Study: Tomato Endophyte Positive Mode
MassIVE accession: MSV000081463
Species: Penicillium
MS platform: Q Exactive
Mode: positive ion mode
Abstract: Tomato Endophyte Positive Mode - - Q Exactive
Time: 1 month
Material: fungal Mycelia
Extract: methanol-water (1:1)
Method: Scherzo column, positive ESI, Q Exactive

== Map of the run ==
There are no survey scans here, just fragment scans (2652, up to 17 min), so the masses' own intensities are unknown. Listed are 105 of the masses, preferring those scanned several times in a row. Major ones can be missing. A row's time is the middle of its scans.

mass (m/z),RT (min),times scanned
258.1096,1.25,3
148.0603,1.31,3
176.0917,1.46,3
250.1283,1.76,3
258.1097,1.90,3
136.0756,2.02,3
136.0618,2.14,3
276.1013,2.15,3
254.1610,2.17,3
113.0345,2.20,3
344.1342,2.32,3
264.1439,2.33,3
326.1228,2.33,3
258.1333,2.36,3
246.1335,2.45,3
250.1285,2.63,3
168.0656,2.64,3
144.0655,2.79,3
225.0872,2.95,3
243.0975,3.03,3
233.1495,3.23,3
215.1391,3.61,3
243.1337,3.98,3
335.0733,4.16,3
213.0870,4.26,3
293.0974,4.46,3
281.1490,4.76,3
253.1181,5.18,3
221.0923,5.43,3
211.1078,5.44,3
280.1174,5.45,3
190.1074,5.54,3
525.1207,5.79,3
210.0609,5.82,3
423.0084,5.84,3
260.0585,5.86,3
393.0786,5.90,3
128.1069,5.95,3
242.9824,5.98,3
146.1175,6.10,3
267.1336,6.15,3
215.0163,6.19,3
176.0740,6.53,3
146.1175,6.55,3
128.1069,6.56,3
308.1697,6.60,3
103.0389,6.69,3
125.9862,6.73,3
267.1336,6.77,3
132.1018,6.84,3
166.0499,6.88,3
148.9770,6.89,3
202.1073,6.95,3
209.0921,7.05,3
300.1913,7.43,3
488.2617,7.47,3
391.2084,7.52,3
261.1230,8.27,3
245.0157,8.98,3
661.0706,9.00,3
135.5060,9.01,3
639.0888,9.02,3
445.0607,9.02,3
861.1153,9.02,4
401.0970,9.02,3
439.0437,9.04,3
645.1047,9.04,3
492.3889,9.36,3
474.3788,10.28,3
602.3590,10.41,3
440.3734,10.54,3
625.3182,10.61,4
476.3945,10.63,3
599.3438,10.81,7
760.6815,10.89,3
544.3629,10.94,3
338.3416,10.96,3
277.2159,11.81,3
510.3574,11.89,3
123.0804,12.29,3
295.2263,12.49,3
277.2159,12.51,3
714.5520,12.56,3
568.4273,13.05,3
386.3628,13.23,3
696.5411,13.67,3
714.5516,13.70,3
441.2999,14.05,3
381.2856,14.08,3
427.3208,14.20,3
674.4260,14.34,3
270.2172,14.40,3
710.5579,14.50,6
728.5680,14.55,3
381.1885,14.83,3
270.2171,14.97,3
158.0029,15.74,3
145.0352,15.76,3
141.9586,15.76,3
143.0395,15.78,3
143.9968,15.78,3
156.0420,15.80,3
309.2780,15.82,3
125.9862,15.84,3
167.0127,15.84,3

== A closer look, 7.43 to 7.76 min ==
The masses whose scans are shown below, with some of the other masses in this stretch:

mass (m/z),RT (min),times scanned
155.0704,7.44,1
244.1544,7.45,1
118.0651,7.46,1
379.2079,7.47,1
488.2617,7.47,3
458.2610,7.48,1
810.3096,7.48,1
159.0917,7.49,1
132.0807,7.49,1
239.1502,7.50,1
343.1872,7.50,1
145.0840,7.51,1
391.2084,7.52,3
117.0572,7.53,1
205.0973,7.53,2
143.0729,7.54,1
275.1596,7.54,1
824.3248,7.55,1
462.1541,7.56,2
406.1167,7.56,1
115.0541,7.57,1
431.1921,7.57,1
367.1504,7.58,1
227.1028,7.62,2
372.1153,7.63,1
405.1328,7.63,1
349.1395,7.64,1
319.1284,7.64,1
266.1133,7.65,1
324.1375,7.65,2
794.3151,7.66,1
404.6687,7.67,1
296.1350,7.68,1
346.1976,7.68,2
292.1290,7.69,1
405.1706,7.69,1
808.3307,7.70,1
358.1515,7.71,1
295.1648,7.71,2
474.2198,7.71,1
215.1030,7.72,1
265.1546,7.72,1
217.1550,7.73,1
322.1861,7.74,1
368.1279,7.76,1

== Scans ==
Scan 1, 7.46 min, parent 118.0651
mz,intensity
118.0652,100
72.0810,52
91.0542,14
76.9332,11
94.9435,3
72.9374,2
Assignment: Composition C8H8N+; not identified further. This scan alone may not settle the call.

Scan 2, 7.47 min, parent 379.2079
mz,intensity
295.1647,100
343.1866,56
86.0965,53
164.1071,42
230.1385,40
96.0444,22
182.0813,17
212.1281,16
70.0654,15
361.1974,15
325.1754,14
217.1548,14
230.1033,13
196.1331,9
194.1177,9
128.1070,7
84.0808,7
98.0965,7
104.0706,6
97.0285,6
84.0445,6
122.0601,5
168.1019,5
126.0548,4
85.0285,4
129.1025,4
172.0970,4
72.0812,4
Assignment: Best ion formula, uncertain: C16H31N2O8+.
Peaks:
- 70.0654 C4H8N+
- 72.0812 C4H10N+
- 84.0445 C4H6NO+
- 84.0808 C5H10N+
- 85.0285 C4H5O2+
- 86.0965 C5H12N+
- 96.0444 C5H6NO+
- 97.0285 C5H5O2+
- 98.0965 C6H12N+
- 104.0706 C4H10NO2+
- 122.0601 C7H8NO+
- 126.0548 C6H8NO2+
- 128.1070 C7H14NO+
- 129.1025 C6H13N2O+
- 164.1071 C10H14NO+
- 168.1019 C9H14NO2+
- 172.0970 C8H14NO3+
- 182.0813 C9H12NO3+
- 194.1177 C11H16NO2+
- 196.1331 C11H18NO2+
- 212.1281 C11H18NO3+
- 217.1548 C10H21N2O3+
- 230.1033 C10H16NO5+
- 230.1385 C11H20NO4+
- 295.1647 C15H23N2O4+
- 325.1754 C16H25N2O5+
- 343.1866 C16H27N2O6+
- 361.1974 C16H29N2O7+

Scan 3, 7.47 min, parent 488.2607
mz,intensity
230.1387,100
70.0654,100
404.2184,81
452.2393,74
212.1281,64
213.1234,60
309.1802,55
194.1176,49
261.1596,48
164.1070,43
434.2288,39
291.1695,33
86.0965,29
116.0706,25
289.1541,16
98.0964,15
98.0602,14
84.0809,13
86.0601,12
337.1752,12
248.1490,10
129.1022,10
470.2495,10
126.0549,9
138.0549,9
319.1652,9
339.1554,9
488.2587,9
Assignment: Ion C22H38N3O9+, likely [M+H]+ of C22H37N3O9; structure open.
Structure candidates for C22H37N3O9 [M+H]+, most likely first:
- CC(C)CC(NCC(=O)C(O)C(O)C(O)CO)C(=O)N1CCCC1C(=O)N1CCCC1C(=O)O (in silico) (0.09)
- CCC(C)C(NCC(=O)C(O)C(O)C(O)CO)C(=O)N1CCCC1C(=O)N1CCCC1C(=O)O (in silico) (0.05)
- none of these (0.86)
Peaks:
- 70.0654 C4H8N+
- 84.0809 C5H10N+
- 86.0601 C4H8NO+
- 86.0965 C5H12N+
- 98.0602 C5H8NO+
- 98.0964 C6H12N+
- 116.0706 C5H10NO2+
- 126.0549 C6H8NO2+
- 129.1022 C6H13N2O+
- 138.0549 C7H8NO2+
- 164.1070 C10H14NO+
- 194.1176 C11H16NO2+
- 212.1281 C11H18NO3+
- 213.1234 C10H17N2O3+
- 230.1387 C11H20NO4+
- 248.1490 C11H22NO5+
- 261.1596 C15H21N2O2+
- 291.1695 C16H23N2O3+
- 309.1802 C16H25N2O4+
- 337.1752 C17H25N2O5+
- 339.1554 C16H23N2O6+
- 404.2184 C21H30N3O5+
- 434.2288 C22H32N3O6+
- 452.2393 C22H34N3O7+
- 470.2495 C22H36N3O8+
- 488.2587 C22H38N3O9+ (precursor)

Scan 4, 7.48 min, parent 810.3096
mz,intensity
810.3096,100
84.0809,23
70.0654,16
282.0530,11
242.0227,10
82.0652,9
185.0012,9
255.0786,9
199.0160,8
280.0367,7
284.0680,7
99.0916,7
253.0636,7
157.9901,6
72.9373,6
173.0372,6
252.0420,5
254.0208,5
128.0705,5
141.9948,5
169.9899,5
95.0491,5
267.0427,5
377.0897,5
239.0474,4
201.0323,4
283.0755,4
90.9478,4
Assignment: By mass alone: 128.0705 C6H10NO2+, 99.0916 C5H11N2+, 95.0491 C6H7O+, 84.0809 C5H10N+, 82.0652 C5H8N+, 70.0654 C4H8N+. Commonly read as 84.0809 (lysine or pipecolate immonium), 70.0654 (proline immonium), though other structures fit.

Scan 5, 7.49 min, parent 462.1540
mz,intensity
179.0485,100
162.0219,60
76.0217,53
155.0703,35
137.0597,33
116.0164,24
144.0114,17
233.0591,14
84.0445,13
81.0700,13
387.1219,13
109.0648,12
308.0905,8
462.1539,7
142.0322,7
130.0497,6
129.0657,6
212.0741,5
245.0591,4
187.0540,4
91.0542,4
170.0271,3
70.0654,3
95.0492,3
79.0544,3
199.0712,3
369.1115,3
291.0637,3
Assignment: Ion C18H28N3O9S+, likely [M+H]+ of C18H27N3O9S; structure open.
Peaks:
- 76.0217 C2H6NS+
- 81.0700 C6H9+
- 84.0445 C4H6NO+
- 109.0648 C7H9O+
- 116.0164 C4H6NOS+
- 129.0657 C5H9N2O2+
- 130.0497 C5H8NO3+
- 137.0597 C8H9O2+
- 142.0322 C6H8NOS+
- 144.0114 C5H6NO2S+
- 155.0703 C8H11O3+
- 162.0219 C5H8NO3S+
- 212.0741 C10H14NO2S+
- 308.0905 C10H18N3O6S+
- 387.1219 C16H23N2O7S+
- 462.1539 C18H28N3O9S+ (precursor)

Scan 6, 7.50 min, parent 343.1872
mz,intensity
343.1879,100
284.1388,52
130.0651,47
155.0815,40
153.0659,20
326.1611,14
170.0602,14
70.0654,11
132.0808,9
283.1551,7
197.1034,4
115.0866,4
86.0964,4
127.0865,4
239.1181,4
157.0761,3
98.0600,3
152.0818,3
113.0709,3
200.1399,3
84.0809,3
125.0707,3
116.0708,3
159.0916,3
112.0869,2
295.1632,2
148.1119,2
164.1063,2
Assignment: [M+H]+ of C17H22N6O2; a weak lead is NC(N)=NCCCC1NC(=O)C(Cc2c[nH]c3ccccc23)NC1=O or something close to it. Likely class: Indoles and derivatives.
Structure candidates for C17H22N6O2 [M+H]+, most likely first:
- NC(N)=NCCCC1NC(=O)C(Cc2c[nH]c3ccccc23)NC1=O (0.33)
- none of these (0.67)
Peaks:
- 70.0654 C4H8N+
- 84.0809 C5H10N+
- 86.0964 C5H12N+
- 98.0600 C5H8NO+
- 112.0869 C5H10N3+
- 113.0709 C5H9N2O+
- 115.0866 C5H11N2O+
- 116.0708 C5H10NO2+
- 125.0707 C6H9N2O+
- 127.0865 C6H11N2O+
- 130.0651 C9H8N+
- 132.0808 C9H10N+
- 148.1119 C10H14N+
- 152.0818 C7H10N3O+
- 153.0659 C7H9N2O2+
- 155.0815 C7H11N2O2+
- 157.0761 C10H9N2+
- 159.0916 C10H11N2+
- 164.1063 C10H14NO+
- 170.0602 C11H8NO+
- 197.1034 C8H13N4O2+
- 200.1399 C9H18N3O2+
- 239.1181 C15H15N2O+
- 283.1551 C16H19N4O+
- 284.1388 C16H18N3O2+
- 326.1611 C17H20N5O2+
- 343.1879 C17H23N6O2+ (precursor)

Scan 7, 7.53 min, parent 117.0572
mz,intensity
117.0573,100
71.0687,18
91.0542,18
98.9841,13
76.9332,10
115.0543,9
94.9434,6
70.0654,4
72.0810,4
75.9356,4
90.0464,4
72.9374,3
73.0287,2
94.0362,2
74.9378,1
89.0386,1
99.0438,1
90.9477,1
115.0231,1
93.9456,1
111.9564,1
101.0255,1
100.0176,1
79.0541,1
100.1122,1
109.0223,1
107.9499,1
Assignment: Neutral losses: HCN to 90.0464. By mass alone: 89.0386 C7H5+.

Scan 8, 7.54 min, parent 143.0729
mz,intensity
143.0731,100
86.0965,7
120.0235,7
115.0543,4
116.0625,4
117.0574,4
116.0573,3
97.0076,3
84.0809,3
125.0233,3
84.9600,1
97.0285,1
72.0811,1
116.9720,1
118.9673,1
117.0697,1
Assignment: Neutral losses: HCN to 116.0625. By mass alone: 115.0543 C9H7+.

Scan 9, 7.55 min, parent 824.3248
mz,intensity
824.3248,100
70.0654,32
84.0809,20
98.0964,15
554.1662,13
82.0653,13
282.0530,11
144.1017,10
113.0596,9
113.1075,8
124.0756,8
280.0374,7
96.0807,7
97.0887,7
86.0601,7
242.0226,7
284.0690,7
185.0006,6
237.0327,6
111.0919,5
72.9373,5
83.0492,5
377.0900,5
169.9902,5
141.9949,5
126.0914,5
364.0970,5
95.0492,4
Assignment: By mass alone: 144.1017 C7H14NO2+, 126.0914 C7H12NO+, 124.0756 C7H10NO+, 113.1075 C6H13N2+, 113.0596 C6H9O2+, 111.0919 C6H11N2+, 98.0964 C6H12N+, 96.0807 C6H10N+, 95.0492 C6H7O+, 86.0601 C4H8NO+, 84.0809 C5H10N+, 83.0492 C5H7O+, 82.0653 C5H8N+, 70.0654 C4H8N+. Commonly read as 84.0809 (lysine or pipecolate immonium), 70.0654 (proline immonium), though other structures fit.

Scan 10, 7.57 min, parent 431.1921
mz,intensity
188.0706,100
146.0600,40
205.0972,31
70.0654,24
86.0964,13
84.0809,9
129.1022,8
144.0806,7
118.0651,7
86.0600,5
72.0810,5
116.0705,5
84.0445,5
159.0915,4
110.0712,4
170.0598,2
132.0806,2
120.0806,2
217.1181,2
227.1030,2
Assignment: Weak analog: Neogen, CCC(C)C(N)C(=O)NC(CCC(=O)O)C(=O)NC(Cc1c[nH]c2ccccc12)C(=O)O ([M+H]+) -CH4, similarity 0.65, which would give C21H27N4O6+. Tentative formulas, best first: C21H27N4O6+, score 0.52. If right, neutral C21H26N4O6, [M+H]+. Under C21H27N4O6+: assigned ions: 205.0972 C11H13N2O2+, 188.0706 C11H10NO2+, 146.0600 C9H8NO+, 144.0806 C10H10N+, 129.1022 C6H13N2O+, 118.0651 C8H8N+, 116.0705 C5H10NO2+, 86.0964 C5H12N+, 86.0600 C4H8NO+, 84.0809 C5H10N+, 84.0445 C4H6NO+, 72.0810 C4H10N+, 70.0654 C4H8N+.

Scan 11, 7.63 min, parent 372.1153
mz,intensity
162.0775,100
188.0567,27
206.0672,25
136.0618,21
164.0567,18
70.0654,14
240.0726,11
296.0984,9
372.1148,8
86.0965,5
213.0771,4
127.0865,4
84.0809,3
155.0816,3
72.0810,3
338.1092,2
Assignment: Tentative formulas, best first: C13H18N5O8+, score 0.68. If right, neutral C13H17N5O8, [M+H]+. Under C13H18N5O8+: peaks explained: 296.0984 C11H14N5O5+, 240.0726 C8H10N5O4+, 213.0771 C11H9N4O+, 206.0672 C8H8N5O2+, 188.0567 C8H6N5O+, 164.0567 C6H6N5O+, 162.0775 C7H8N5+, 136.0618 C5H6N5+, 86.0965 C5H12N+, 70.0654 C4H8N+. Neutral losses: C5H8O4 to 240.0726.

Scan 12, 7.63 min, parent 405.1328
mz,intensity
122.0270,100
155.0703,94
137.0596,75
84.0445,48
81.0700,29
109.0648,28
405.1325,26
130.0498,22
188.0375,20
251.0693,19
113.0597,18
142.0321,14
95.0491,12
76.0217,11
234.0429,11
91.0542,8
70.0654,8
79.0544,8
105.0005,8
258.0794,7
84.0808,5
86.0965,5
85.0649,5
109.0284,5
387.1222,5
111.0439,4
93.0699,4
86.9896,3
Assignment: Best ion formula, uncertain: C16H25N2O8S+.
Peaks:
- 70.0654 C4H8N+
- 76.0217 C2H6NS+
- 79.0544 C6H7+
- 81.0700 C6H9+
- 84.0445 C4H6NO+
- 84.0808 C5H10N+
- 85.0649 C5H9O+
- 86.0965 C5H12N+
- 91.0542 C7H7+
- 95.0491 C6H7O+
- 105.0005 C3H5O2S+
- 109.0284 C6H5O2+
- 109.0648 C7H9O+
- 111.0439 C6H7O2+
- 113.0597 C6H9O2+
- 122.0270 C3H8NO2S+
- 130.0498 C5H8NO3+
- 137.0596 C8H9O2+
- 142.0321 C6H8NOS+
- 155.0703 C8H11O3+
- 188.0375 C7H10NO3S+
- 234.0429 C8H12NO5S+
- 251.0693 C8H15N2O5S+
- 258.0794 C11H16NO4S+
- 387.1222 C16H23N2O7S+
- 405.1325 C16H25N2O8S+ (precursor)

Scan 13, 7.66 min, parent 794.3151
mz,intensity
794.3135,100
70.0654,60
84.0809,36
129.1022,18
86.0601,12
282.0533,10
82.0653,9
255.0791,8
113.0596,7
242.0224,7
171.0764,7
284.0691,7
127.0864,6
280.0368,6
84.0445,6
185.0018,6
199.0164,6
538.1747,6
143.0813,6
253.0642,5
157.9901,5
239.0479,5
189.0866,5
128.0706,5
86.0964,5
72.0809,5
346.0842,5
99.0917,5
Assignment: By mass alone: 171.0764 C7H11N2O3+, 143.0813 C6H11N2O2+, 129.1022 C6H13N2O+, 128.0706 C6H10NO2+, 127.0864 C6H11N2O+, 113.0596 C6H9O2+, 99.0917 C5H11N2+, 86.0964 C5H12N+, 86.0601 C4H8NO+, 84.0809 C5H10N+, 84.0445 C4H6NO+, 82.0653 C5H8N+, 72.0809 C4H10N+, 70.0654 C4H8N+. Commonly read as 84.0809 (lysine or pipecolate immonium), 70.0654 (proline immonium), though other structures fit.

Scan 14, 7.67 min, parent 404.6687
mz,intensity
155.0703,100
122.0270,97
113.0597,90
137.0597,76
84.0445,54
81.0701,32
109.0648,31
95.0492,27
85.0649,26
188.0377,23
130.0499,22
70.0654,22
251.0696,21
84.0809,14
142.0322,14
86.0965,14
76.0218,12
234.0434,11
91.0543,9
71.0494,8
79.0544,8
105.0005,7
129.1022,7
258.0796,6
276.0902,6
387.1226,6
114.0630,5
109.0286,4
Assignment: By mass alone: 155.0703 C8H11O3+, 130.0499 C5H8NO3+, 129.1022 C6H13N2O+, 113.0597 C6H9O2+, 109.0648 C7H9O+, 95.0492 C6H7O+, 91.0543 C7H7+, 86.0965 C5H12N+, 85.0649 C5H9O+, 84.0809 C5H10N+, 84.0445 C4H6NO+, 81.0701 C6H9+, 79.0544 C6H7+, 71.0494 C4H7O+, 70.0654 C4H8N+. Commonly read as 84.0445 (glutamate or glutamine fragment), 70.0654 (proline immonium), though other structures fit.

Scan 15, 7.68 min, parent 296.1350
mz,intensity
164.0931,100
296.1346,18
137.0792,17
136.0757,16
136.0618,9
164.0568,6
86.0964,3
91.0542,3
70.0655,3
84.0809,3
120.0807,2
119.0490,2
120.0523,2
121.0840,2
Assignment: [M+H]+ of C12H17N5O4; a weak lead is N6,N6-Dimethyladenosine, CN(C)c1ncnc2c1ncn2C1OC(CO)C(O)C1O or something close to it.
Peaks:
- 136.0618 C5H6N5+
- 136.0757 C8H10NO+
- 164.0568 C6H6N5O+
- 164.0931 C7H10N5+
- 296.1346 C12H18N5O4+ (precursor)

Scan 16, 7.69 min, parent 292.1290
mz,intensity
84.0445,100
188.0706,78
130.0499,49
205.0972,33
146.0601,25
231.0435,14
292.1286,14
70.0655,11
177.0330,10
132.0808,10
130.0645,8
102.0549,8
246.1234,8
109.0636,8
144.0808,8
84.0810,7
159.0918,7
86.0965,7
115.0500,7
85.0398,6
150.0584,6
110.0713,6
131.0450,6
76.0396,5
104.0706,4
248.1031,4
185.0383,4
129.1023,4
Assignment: [M+H]+ of C14H17N3O4; a weak lead is NC(CO)C(=O)NC(Cc1c[nH]c2ccccc12)C(=O)O or something close to it. Likely class: Carboxylic acids and derivatives.
Peaks:
- 70.0655 C4H8N+
- 76.0396 C2H6NO2+
- 84.0445 C4H6NO+
- 84.0810 C5H10N+
- 85.0398 C3H5N2O+
- 86.0965 C5H12N+
- 102.0549 C4H8NO2+
- 104.0706 C4H10NO2+
- 110.0713 C5H8N3+
- 115.0500 C4H7N2O2+
- 130.0499 C5H8NO3+
- 130.0645 C9H8N+
- 131.0450 C4H7N2O3+
- 132.0808 C9H10N+
- 144.0808 C10H10N+
- 146.0601 C9H8NO+
- 159.0918 C10H11N2+
- 188.0706 C11H10NO2+
- 205.0972 C11H13N2O2+
- 246.1234 C13H16N3O2+
- 292.1286 C14H18N3O4+ (precursor)

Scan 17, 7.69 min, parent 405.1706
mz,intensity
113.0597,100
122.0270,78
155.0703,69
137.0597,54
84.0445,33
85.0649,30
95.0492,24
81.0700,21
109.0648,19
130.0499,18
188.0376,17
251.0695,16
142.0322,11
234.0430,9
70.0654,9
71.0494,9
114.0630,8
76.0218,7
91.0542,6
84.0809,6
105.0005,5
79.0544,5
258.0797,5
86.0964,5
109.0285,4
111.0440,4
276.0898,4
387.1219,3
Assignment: By mass alone: 155.0703 C8H11O3+, 130.0499 C5H8NO3+, 113.0597 C6H9O2+, 109.0648 C7H9O+, 95.0492 C6H7O+, 91.0542 C7H7+, 85.0649 C5H9O+, 84.0809 C5H10N+, 84.0445 C4H6NO+, 81.0700 C6H9+, 71.0494 C4H7O+, 70.0654 C4H8N+. Commonly read as 84.0445 (glutamate or glutamine fragment), though other structures fit.

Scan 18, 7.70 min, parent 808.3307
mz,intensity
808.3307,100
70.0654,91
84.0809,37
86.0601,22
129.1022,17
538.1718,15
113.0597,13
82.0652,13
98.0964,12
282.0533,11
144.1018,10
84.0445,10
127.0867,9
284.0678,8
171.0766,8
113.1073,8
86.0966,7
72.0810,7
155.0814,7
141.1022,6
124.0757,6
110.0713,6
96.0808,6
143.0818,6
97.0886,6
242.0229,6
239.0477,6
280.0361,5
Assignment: By mass alone: 171.0766 C7H11N2O3+, 155.0814 C7H11N2O2+, 144.1018 C7H14NO2+, 143.0818 C6H11N2O2+, 141.1022 C7H13N2O+, 129.1022 C6H13N2O+, 127.0867 C6H11N2O+, 124.0757 C7H10NO+, 113.1073 C6H13N2+, 113.0597 C6H9O2+, 110.0713 C5H8N3+, 98.0964 C6H12N+, 96.0808 C6H10N+, 86.0966 C5H12N+, 86.0601 C4H8NO+, 84.0809 C5H10N+, 84.0445 C4H6NO+, 82.0652 C5H8N+, 72.0810 C4H10N+, 70.0654 C4H8N+. Commonly read as 84.0809 (lysine or pipecolate immonium), 70.0654 (proline immonium), though other structures fit.

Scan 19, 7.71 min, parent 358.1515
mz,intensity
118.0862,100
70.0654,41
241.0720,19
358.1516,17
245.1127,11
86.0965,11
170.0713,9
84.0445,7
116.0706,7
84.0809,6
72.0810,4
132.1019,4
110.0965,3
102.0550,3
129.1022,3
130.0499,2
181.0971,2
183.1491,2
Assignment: Tentative formulas, best first: C17H20N5O4+, score 0.28. By mass alone: 170.0713 C10H8N3+, 118.0862 C5H12NO2+, 116.0706 C5H10NO2+, 86.0965 C5H12N+, 84.0809 C5H10N+, 84.0445 C4H6NO+, 70.0654 C4H8N+. Commonly read as 70.0654 (proline immonium), though other structures fit.

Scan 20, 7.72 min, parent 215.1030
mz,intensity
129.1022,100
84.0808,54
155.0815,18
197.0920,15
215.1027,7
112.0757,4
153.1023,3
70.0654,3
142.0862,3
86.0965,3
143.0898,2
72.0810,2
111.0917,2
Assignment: [M+H]+ of C9H14N2O4; best candidate, uncertain: 3-oxo-3-[(2-oxoazepan-3-yl)amino]propanoic acid, O=C(O)CC(=O)NC1CCCCNC1=O.
Structure candidates for C9H14N2O4 [M+H]+, most likely first:
- 3-oxo-3-[(2-oxoazepan-3-yl)amino]propanoic acid, O=C(O)CC(=O)NC1CCCCNC1=O (0.63)
- none of these (0.37)
Peaks:
- 84.0808 C5H10N+
- 129.1022 C6H13N2O+
- 155.0815 C7H11N2O2+
- 197.0920 C9H13N2O3+
- 215.1027 C9H15N2O4+ (precursor)

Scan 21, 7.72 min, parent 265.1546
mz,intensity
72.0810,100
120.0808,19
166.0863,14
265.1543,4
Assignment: Likely Valylphenylalanine, CC(C)C(N)C(=O)NC(Cc1ccccc1)C(=O)O or a close isomer (C14H20N2O3, [M+H]+). Likely class: Carboxylic acids and derivatives.
Peaks:
- 72.0810 C4H10N+
- 120.0808 C8H10N+
- 166.0863 C9H12NO2+
- 265.1543 C14H21N2O3+ (precursor)

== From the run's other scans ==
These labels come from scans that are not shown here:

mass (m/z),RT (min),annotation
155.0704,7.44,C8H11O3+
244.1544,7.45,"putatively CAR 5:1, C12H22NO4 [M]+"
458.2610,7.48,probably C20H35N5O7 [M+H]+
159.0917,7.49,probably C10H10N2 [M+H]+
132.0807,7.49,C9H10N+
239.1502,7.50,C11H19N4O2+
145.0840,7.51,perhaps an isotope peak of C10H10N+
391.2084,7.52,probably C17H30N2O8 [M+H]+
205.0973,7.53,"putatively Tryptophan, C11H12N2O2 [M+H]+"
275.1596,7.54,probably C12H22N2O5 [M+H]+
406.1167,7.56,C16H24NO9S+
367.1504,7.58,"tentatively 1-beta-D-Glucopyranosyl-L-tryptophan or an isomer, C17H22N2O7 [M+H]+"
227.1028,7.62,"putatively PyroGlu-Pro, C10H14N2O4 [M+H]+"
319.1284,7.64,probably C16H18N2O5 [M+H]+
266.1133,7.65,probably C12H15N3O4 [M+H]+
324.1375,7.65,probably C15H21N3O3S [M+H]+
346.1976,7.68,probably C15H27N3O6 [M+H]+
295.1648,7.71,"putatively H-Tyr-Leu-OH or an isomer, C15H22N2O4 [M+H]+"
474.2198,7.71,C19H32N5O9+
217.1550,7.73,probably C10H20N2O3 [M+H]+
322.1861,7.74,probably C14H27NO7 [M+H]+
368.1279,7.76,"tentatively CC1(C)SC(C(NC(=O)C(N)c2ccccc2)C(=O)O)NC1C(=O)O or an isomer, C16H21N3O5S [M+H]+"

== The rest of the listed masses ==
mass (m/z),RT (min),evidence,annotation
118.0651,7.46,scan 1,probably C8H8N+
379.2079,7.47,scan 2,tentatively C16H31N2O8+
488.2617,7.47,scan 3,probably C22H37N3O9 [M+H]+
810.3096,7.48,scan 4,unassigned
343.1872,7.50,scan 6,"tentatively NC(N)=NCCCC1NC(=O)C(Cc2c[nH]c3ccccc23)NC1=O or an isomer, C17H22N6O2 [M+H]+"
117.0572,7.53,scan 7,unassigned
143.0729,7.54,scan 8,unassigned
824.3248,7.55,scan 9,unassigned
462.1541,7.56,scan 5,probably C18H27N3O9S [M+H]+
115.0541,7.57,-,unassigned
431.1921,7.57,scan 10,unassigned
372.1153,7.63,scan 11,unassigned
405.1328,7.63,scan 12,tentatively C16H25N2O8S+
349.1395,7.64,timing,probably [M+H-H2O]+ of the molecule that gives 367.1504 (tentatively 1-beta-D-Glucopyranosyl-L-tryptophan or an isomer)
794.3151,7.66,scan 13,unassigned
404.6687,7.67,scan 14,unassigned
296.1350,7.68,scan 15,"tentatively N6,N6-Dimethyladenosine or an isomer, C12H17N5O4 [M+H]+"
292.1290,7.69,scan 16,"tentatively NC(CO)C(=O)NC(Cc1c[nH]c2ccccc12)C(=O)O or an isomer, C14H17N3O4 [M+H]+"
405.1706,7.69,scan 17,unassigned
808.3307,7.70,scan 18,unassigned
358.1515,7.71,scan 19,unassigned
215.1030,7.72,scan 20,"tentatively 3-oxo-3-[(2-oxoazepan-3-yl)amino]propanoic acid, C9H14N2O4 [M+H]+"
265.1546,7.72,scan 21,"likely Valylphenylalanine or an isomer, C14H20N2O3 [M+H]+"

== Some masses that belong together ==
- At 7.58 min, 2 masses probably come from one molecule, tentatively 1-beta-D-Glucopyranosyl-L-tryptophan or an isomer (C17H22N2O7): 367.1504 [M+H]+ and 349.1395 [M+H-H2O]+.